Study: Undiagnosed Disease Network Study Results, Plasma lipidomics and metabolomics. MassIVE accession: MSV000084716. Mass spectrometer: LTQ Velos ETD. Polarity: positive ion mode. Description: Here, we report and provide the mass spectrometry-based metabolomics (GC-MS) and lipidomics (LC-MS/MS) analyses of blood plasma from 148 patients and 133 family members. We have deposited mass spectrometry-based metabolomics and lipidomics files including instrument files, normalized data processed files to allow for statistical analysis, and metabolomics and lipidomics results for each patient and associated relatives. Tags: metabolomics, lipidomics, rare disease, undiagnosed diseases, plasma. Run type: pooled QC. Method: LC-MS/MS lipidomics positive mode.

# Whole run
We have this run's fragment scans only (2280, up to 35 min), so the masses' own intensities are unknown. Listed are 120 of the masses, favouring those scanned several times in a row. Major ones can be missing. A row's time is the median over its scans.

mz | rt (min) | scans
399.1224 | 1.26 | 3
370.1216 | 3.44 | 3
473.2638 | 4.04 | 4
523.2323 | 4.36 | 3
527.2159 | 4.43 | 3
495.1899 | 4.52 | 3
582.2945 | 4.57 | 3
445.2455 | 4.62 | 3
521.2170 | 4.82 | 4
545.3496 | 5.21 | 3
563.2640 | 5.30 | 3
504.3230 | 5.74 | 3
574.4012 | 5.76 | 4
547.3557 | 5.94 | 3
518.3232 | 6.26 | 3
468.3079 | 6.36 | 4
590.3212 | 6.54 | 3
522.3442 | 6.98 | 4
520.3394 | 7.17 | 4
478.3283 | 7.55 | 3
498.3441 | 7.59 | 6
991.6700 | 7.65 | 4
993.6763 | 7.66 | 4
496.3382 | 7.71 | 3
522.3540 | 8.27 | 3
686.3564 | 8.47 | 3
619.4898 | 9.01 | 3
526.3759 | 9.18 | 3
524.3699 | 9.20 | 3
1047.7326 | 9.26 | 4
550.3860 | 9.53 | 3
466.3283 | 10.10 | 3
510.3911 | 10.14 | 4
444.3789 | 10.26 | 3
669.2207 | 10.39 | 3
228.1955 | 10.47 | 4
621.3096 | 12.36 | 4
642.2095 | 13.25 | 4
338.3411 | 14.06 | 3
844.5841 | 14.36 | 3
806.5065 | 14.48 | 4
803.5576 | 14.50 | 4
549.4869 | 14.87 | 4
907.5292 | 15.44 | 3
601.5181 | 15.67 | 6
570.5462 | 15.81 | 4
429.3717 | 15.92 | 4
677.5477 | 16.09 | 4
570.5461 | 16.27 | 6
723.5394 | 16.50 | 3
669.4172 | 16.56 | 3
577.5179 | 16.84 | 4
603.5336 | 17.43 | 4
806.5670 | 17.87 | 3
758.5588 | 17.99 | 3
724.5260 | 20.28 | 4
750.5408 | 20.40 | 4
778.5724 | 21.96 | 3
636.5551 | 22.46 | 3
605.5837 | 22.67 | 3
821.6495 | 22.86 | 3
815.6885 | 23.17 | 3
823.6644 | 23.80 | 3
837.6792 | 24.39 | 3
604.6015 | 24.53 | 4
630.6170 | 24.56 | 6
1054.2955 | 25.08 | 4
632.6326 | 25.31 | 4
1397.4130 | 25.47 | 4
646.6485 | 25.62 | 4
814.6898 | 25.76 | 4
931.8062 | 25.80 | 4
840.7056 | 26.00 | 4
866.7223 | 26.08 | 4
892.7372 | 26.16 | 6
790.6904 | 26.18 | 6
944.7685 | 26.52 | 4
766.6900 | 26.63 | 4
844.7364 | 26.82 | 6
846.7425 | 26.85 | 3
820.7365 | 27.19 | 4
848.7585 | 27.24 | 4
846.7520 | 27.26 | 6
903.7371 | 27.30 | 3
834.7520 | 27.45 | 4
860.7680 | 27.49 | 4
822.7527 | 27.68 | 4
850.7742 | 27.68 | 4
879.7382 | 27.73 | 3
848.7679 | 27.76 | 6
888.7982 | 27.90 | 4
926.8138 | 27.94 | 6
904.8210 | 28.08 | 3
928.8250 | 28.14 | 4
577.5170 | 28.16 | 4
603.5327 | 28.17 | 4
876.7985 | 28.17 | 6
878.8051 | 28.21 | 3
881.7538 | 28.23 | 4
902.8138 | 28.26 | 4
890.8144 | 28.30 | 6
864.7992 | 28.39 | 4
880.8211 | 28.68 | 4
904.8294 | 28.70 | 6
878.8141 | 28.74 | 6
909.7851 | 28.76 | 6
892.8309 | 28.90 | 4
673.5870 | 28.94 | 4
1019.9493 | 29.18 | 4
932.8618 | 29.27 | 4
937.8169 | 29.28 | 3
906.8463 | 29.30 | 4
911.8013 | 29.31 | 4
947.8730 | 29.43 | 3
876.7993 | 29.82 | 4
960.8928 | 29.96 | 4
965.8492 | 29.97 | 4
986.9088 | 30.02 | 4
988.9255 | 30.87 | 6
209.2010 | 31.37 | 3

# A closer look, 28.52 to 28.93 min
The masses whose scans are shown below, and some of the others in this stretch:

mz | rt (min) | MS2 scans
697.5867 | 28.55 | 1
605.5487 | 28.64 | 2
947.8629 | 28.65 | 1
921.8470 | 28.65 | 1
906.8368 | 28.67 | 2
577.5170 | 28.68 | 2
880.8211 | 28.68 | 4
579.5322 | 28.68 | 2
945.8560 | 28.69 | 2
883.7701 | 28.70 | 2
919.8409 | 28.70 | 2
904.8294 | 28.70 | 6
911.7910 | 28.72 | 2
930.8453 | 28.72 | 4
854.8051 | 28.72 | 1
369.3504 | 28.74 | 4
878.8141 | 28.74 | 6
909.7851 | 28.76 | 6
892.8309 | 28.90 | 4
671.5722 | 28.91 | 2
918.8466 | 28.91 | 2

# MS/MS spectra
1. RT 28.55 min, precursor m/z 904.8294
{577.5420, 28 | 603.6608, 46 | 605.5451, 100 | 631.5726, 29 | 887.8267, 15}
Composition C57H110NO6+; not identified further.

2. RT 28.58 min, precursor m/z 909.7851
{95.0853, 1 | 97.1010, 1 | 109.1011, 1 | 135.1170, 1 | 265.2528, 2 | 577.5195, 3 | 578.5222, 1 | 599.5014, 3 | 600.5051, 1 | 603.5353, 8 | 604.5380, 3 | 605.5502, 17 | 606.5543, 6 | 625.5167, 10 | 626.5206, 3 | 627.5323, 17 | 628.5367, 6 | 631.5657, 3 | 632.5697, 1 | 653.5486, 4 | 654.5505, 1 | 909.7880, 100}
Likely formula C57H106O6 ([M+Na]+, ion C57H106NaO6+). Confidence 0.96.
Annotated peaks: 95.0853 C7H11+ | 97.1010 C7H13+ | 109.1011 C8H13+ | 135.1170 C10H15+ | 265.2528 C18H33O+ | 577.5195 C37H69O4+ | 603.5353 C39H71O4+ | 605.5502 C39H73O4+ | 625.5167 C39H70NaO4+ | 653.5486 C41H74NaO4+ | 909.7880 C57H106NaO6+ precursor

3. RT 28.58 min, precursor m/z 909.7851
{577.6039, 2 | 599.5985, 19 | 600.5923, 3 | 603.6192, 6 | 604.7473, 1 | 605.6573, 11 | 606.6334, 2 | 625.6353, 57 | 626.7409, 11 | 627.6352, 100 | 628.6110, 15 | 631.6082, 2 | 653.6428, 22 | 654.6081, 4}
Composition C57H106NaO6+; not identified further. This scan alone may not settle the call.

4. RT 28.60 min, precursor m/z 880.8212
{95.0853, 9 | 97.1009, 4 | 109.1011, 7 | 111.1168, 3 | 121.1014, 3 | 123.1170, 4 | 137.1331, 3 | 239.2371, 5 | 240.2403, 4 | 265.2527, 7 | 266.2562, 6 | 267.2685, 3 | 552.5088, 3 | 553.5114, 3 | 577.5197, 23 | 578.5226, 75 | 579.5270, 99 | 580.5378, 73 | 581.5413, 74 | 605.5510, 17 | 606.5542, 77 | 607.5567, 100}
Composition C55H108NO6+; not identified further. What was isolated is the M+2 isotope of that ion.

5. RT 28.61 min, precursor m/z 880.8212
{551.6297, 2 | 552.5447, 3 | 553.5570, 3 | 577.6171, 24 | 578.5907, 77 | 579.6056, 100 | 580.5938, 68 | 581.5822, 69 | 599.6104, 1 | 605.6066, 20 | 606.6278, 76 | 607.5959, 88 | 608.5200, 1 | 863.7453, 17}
Tentative composition C55H108NO6+. What was isolated is the M+2 isotope of that ion.

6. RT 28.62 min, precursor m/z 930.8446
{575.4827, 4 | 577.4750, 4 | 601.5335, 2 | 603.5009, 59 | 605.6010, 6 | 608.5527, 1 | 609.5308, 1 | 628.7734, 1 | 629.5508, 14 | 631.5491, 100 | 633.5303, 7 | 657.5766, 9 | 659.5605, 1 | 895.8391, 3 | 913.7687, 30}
Composition C59H112NO6+; not identified further. This scan alone may not settle the call.

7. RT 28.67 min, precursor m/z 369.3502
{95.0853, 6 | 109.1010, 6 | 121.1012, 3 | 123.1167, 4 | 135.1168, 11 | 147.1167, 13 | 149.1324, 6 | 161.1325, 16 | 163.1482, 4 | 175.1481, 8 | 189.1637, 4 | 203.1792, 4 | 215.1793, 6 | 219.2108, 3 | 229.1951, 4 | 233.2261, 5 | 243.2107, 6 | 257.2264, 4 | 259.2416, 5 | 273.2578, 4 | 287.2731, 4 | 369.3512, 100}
Composition C27H45+; not identified further. Confidence 1.00.
Annotated peaks: 95.0853 C7H11+ | 109.1010 C8H13+ | 121.1012 C9H13+ | 123.1167 C9H15+ | 135.1168 C10H15+ | 147.1167 C11H15+ | 149.1324 C11H17+ | 161.1325 C12H17+ | 163.1482 C12H19+ | 175.1481 C13H19+ | 189.1637 C14H21+ | 203.1792 C15H23+ | 215.1793 C16H23+ | 219.2108 C16H27+ | 229.1951 C17H25+ | 233.2261 C17H29+ | 243.2107 C18H27+ | 257.2264 C19H29+ | 259.2416 C19H31+ | 273.2578 C20H33+ (C7H12 lost) | 287.2731 C21H35+ (C6H10 lost) | 369.3512 C27H45+ precursor

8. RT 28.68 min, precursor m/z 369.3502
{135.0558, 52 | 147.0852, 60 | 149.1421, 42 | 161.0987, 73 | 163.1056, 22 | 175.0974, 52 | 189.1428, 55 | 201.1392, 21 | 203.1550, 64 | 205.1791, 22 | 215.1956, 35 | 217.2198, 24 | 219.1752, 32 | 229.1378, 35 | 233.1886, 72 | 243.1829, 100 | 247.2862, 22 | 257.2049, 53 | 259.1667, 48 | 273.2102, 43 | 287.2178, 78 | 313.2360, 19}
Tentative composition C27H45+. This scan alone may not settle the call. Much of the strong signal is not assigned to this ion.

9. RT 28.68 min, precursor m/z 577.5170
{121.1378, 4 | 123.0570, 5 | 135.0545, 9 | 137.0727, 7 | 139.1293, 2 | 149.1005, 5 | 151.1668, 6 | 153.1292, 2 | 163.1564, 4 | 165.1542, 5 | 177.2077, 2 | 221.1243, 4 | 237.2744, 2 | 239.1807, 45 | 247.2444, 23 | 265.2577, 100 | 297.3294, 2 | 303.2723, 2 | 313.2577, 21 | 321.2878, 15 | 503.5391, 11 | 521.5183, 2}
Tentative composition C37H69O4+. This scan alone may not settle the call.

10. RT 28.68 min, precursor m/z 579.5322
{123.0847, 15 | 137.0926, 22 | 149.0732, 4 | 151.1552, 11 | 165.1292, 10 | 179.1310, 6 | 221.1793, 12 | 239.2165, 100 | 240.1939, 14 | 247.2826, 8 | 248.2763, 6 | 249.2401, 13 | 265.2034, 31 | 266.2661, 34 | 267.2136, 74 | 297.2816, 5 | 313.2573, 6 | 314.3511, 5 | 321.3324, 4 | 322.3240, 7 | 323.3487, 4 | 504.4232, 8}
Composition C37H71O4+; not identified further. This scan alone may not settle the call.

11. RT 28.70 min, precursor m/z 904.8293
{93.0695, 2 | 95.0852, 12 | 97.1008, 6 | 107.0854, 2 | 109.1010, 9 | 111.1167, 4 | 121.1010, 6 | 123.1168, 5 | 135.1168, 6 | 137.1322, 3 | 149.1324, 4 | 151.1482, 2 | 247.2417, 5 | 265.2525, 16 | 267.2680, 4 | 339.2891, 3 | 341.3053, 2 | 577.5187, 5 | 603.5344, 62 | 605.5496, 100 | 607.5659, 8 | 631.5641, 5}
Appears at about the same time as scan 2, and the two masses fit one molecule, C57H106O6, as [M+Na]+ there and [M+NH4]+ here. triacylglycerol; TG 54:2; C57H106O6; [M+NH4]+.
Annotated peaks: 95.0852 C7H11+ | 97.1008 C7H13+ | 109.1010 C8H13+ | 121.1010 C9H13+ | 123.1168 C9H15+ | 135.1168 C10H15+ | 149.1324 C11H17+ | 247.2417 C18H31+ | 265.2525 C18H33O+ | 577.5187 C37H69O4+ | 603.5344 C39H71O4+ | 605.5496 C39H73O4+ | 607.5659 C39H75O4+ | 631.5641 C41H75O4+

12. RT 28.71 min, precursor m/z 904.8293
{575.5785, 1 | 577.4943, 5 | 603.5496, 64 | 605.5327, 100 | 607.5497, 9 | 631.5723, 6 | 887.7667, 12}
Elutes with scan 2, and together they fit one molecule, C57H106O6, as [M+Na]+ there and [M+NH4]+ here. The ion is then C57H110NO6+.

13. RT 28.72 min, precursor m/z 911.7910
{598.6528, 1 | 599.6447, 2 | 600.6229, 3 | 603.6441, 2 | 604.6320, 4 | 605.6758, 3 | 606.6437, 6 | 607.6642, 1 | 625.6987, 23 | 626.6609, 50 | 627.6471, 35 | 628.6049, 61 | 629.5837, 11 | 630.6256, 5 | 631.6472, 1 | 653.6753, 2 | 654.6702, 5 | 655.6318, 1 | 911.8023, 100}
Tentative composition C57H106NaO6+. What was isolated is the M+2 isotope of that ion.

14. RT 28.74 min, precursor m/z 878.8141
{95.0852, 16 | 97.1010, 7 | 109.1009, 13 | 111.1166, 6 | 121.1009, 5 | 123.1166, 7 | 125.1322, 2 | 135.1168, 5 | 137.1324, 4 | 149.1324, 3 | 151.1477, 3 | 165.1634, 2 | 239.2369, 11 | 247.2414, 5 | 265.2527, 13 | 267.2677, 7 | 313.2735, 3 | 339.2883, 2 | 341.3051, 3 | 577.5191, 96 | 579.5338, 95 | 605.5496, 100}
Lipid: TG 52:1 (C55H104O6, [M+NH4]+).
Annotated peaks: 95.0852 C7H11+ | 97.1010 C7H13+ | 109.1009 C8H13+ | 111.1166 C8H15+ | 121.1009 C9H13+ | 123.1166 C9H15+ | 135.1168 C10H15+ | 239.2369 C16H31O+ | 247.2414 C18H31+ | 265.2527 C18H33O+ | 267.2677 C18H35O+ | 577.5191 C37H69O4+ | 579.5338 C37H71O4+ | 605.5496 C39H73O4+

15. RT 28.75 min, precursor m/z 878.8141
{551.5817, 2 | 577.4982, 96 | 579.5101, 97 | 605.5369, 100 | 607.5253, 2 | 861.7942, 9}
Composition C55H108NO6+; not identified further. Much of the strong signal is not assigned to this ion.

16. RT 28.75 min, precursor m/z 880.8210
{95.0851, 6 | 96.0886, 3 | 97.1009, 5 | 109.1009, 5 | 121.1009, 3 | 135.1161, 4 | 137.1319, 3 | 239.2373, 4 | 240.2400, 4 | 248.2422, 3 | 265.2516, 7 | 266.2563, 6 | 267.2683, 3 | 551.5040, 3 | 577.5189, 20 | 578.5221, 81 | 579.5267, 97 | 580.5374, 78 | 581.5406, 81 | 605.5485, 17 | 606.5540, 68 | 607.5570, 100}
Composition C55H108NO6+; not identified further. What was isolated is the M+2 isotope of that ion.

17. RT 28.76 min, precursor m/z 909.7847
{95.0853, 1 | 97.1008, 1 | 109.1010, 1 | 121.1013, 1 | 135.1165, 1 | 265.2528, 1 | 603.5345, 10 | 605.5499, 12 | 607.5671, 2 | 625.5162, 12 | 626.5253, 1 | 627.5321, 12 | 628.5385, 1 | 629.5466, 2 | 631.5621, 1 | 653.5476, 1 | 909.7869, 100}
Appears at about the same time as scan 11, and together they fit one molecule, C57H106O6, as [M+NH4]+ there and [M+Na]+ here. That would make the ion C57H106NaO6+.
Annotated peaks: 95.0853 C7H11+ | 97.1008 C7H13+ | 109.1010 C8H13+ | 121.1013 C9H13+ | 135.1165 C10H15+ | 265.2528 C18H33O+ | 603.5345 C39H71O4+ | 607.5671 C39H75O4+ | 625.5162 C39H70NaO4+ | 629.5466 C39H74NaO4+ | 631.5621 C39H76NaO4+ | 653.5476 C41H74NaO4+ | 909.7869 C57H106NaO6+ precursor

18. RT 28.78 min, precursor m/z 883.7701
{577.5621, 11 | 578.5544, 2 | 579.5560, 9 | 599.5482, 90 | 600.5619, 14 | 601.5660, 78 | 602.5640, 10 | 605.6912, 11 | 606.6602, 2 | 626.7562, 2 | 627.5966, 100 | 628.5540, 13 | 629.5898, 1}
Comes out with scan 14, and the two masses fit one molecule, C55H104O6, as [M+NH4]+ there and [M+Na]+ here. So this ion is probably C55H104NaO6+.

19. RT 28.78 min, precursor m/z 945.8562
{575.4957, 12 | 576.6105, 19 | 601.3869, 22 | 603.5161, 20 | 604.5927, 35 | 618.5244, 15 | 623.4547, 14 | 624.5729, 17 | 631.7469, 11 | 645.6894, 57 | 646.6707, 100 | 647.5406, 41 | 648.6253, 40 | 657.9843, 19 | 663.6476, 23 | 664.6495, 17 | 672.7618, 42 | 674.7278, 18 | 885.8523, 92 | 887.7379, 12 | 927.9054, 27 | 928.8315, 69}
Composition C59H113N2O6+; not identified further. Another ion of the same compound would help confirm this.

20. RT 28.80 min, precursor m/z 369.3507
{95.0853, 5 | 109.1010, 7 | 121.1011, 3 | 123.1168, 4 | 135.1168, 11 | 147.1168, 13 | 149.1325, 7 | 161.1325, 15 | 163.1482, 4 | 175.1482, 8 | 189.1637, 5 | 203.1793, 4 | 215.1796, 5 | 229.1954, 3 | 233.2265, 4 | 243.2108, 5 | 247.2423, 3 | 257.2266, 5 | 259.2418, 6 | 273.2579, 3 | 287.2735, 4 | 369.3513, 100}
Composition C27H45+; not identified further. Confidence 1.00.
Annotated peaks: 95.0853 C7H11+ | 109.1010 C8H13+ | 121.1011 C9H13+ | 123.1168 C9H15+ | 135.1168 C10H15+ | 147.1168 C11H15+ | 149.1325 C11H17+ | 161.1325 C12H17+ | 163.1482 C12H19+ | 175.1482 C13H19+ | 189.1637 C14H21+ | 203.1793 C15H23+ | 215.1796 C16H23+ | 229.1954 C17H25+ | 233.2265 C17H29+ | 243.2108 C18H27+ | 247.2423 C18H31+ | 257.2266 C19H29+ | 259.2418 C19H31+ | 273.2579 C20H33+ (C7H12 lost) | 287.2735 C21H35+ (C6H10 lost) | 369.3513 C27H45+ precursor

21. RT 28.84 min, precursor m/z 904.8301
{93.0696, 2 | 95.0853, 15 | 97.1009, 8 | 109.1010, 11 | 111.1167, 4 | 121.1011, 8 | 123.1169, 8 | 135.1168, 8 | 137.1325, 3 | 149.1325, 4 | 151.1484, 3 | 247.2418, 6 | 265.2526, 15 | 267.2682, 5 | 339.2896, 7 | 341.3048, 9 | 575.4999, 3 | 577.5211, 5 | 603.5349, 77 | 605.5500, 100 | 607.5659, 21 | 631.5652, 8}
This mass peaks at the same time as that of scan 2, and together they fit one molecule, C57H106O6, as [M+Na]+ there and [M+NH4]+ here. Level 3: TG 54:2 | C57H106O6 | [M+NH4]+. Sum composition; the individual chains are not resolved.
Annotated peaks: 95.0853 C7H11+ | 97.1009 C7H13+ | 109.1010 C8H13+ | 111.1167 C8H15+ | 121.1011 C9H13+ | 123.1169 C9H15+ | 135.1168 C10H15+ | 149.1325 C11H17+ | 247.2418 C18H31+ | 265.2526 C18H33O+ | 267.2682 C18H35O+ | 339.2896 C21H39O3+ | 341.3048 C21H41O3+ | 603.5349 C39H71O4+ | 605.5500 C39H73O4+ | 607.5659 C39H75O4+ | 631.5652 C41H75O4+

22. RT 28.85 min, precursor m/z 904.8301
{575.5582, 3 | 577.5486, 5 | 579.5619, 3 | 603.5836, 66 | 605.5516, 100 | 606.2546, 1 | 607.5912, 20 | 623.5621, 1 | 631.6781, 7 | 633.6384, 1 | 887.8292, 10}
This mass peaks at the same time as that of scan 2, and together they fit one molecule, C57H106O6, as [M+Na]+ there and [M+NH4]+ here. The ion is then C57H110NO6+.
Annotated peaks: 605.5516 C39H73O4+ | 887.8292 C57H109NO5+•

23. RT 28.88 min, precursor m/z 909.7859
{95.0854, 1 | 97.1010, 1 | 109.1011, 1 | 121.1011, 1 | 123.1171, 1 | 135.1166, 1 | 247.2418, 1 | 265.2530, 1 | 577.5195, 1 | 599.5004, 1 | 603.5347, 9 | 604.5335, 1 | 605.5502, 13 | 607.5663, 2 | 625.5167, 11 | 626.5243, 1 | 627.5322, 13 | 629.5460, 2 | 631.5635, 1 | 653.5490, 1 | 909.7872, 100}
Appears at about the same time as scan 11, and the two masses fit one molecule, C57H106O6, as [M+NH4]+ there and [M+Na]+ here. So this ion is probably C57H106NaO6+.
Annotated peaks: 95.0854 C7H11+ | 97.1010 C7H13+ | 109.1011 C8H13+ | 121.1011 C9H13+ | 123.1171 C9H15+ | 135.1166 C10H15+ | 247.2418 C18H31+ | 265.2530 C18H33O+ | 577.5195 C37H69O4+ | 603.5347 C39H71O4+ | 605.5502 C39H73O4+ | 607.5663 C39H75O4+ | 625.5167 C39H70NaO4+ | 629.5460 C39H74NaO4+ | 653.5490 C41H74NaO4+ | 909.7872 C57H106NaO6+ precursor

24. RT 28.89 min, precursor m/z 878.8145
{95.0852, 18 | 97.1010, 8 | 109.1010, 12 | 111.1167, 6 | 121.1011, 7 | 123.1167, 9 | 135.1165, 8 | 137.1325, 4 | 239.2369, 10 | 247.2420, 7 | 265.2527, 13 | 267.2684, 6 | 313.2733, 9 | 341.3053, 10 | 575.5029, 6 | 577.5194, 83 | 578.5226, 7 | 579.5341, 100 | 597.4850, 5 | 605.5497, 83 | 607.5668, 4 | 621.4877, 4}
Lipid: TG 52:1 (C55H104O6, [M+NH4]+). Only the total of carbons and double bonds is known.
Annotated peaks: 95.0852 C7H11+ | 97.1010 C7H13+ | 109.1010 C8H13+ | 111.1167 C8H15+ | 121.1011 C9H13+ | 123.1167 C9H15+ | 135.1165 C10H15+ | 239.2369 C16H31O+ | 247.2420 C18H31+ | 265.2527 C18H33O+ | 267.2684 C18H35O+ | 313.2733 C19H37O3+ | 341.3053 C21H41O3+ | 577.5194 C37H69O4+ | 579.5341 C37H71O4+ | 605.5497 C39H73O4+ | 607.5668 C39H75O4+

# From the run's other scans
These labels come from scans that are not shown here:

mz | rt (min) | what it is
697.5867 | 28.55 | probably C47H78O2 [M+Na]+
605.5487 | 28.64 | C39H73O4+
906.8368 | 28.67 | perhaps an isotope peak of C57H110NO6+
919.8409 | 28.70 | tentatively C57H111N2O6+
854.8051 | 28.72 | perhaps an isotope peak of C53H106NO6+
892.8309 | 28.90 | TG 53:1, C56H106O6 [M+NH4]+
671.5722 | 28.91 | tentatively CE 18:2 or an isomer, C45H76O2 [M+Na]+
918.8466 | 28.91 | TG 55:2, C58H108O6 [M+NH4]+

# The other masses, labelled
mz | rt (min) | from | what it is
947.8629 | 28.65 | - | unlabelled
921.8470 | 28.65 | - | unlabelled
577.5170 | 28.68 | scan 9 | tentatively C37H69O4+
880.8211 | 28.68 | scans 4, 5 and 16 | perhaps an isotope peak of C55H108NO6+
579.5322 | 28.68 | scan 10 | probably C37H71O4+
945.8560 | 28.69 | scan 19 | probably C59H113N2O6+
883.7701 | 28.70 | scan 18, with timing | probably [M+Na]+ of the molecule that gives 878.8141 (TG 52:1)
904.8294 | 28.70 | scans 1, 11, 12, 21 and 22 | TG 54:2, C57H106O6 [M+NH4]+
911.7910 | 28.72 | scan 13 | perhaps an isotope peak of C57H106NaO6+
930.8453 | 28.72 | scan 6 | probably C59H112NO6+
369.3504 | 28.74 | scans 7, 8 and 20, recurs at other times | C27H45+ (perhaps background, or a peak's tail)
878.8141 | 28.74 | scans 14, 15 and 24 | TG 52:1, C55H104O6 [M+NH4]+
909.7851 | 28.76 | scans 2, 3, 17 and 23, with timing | probably [M+Na]+ of the molecule that gives 904.8294 (TG 54:2)

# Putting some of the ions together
- At 28.70 min, 2 masses probably come from one molecule, TG 54:2 (C57H106O6): 904.8294 [M+NH4]+ and 909.7851 [M+Na]+.
- At 28.74 min, 2 masses probably come from one molecule, TG 52:1 (C55H104O6): 878.8141 [M+NH4]+ and 883.7701 [M+Na]+.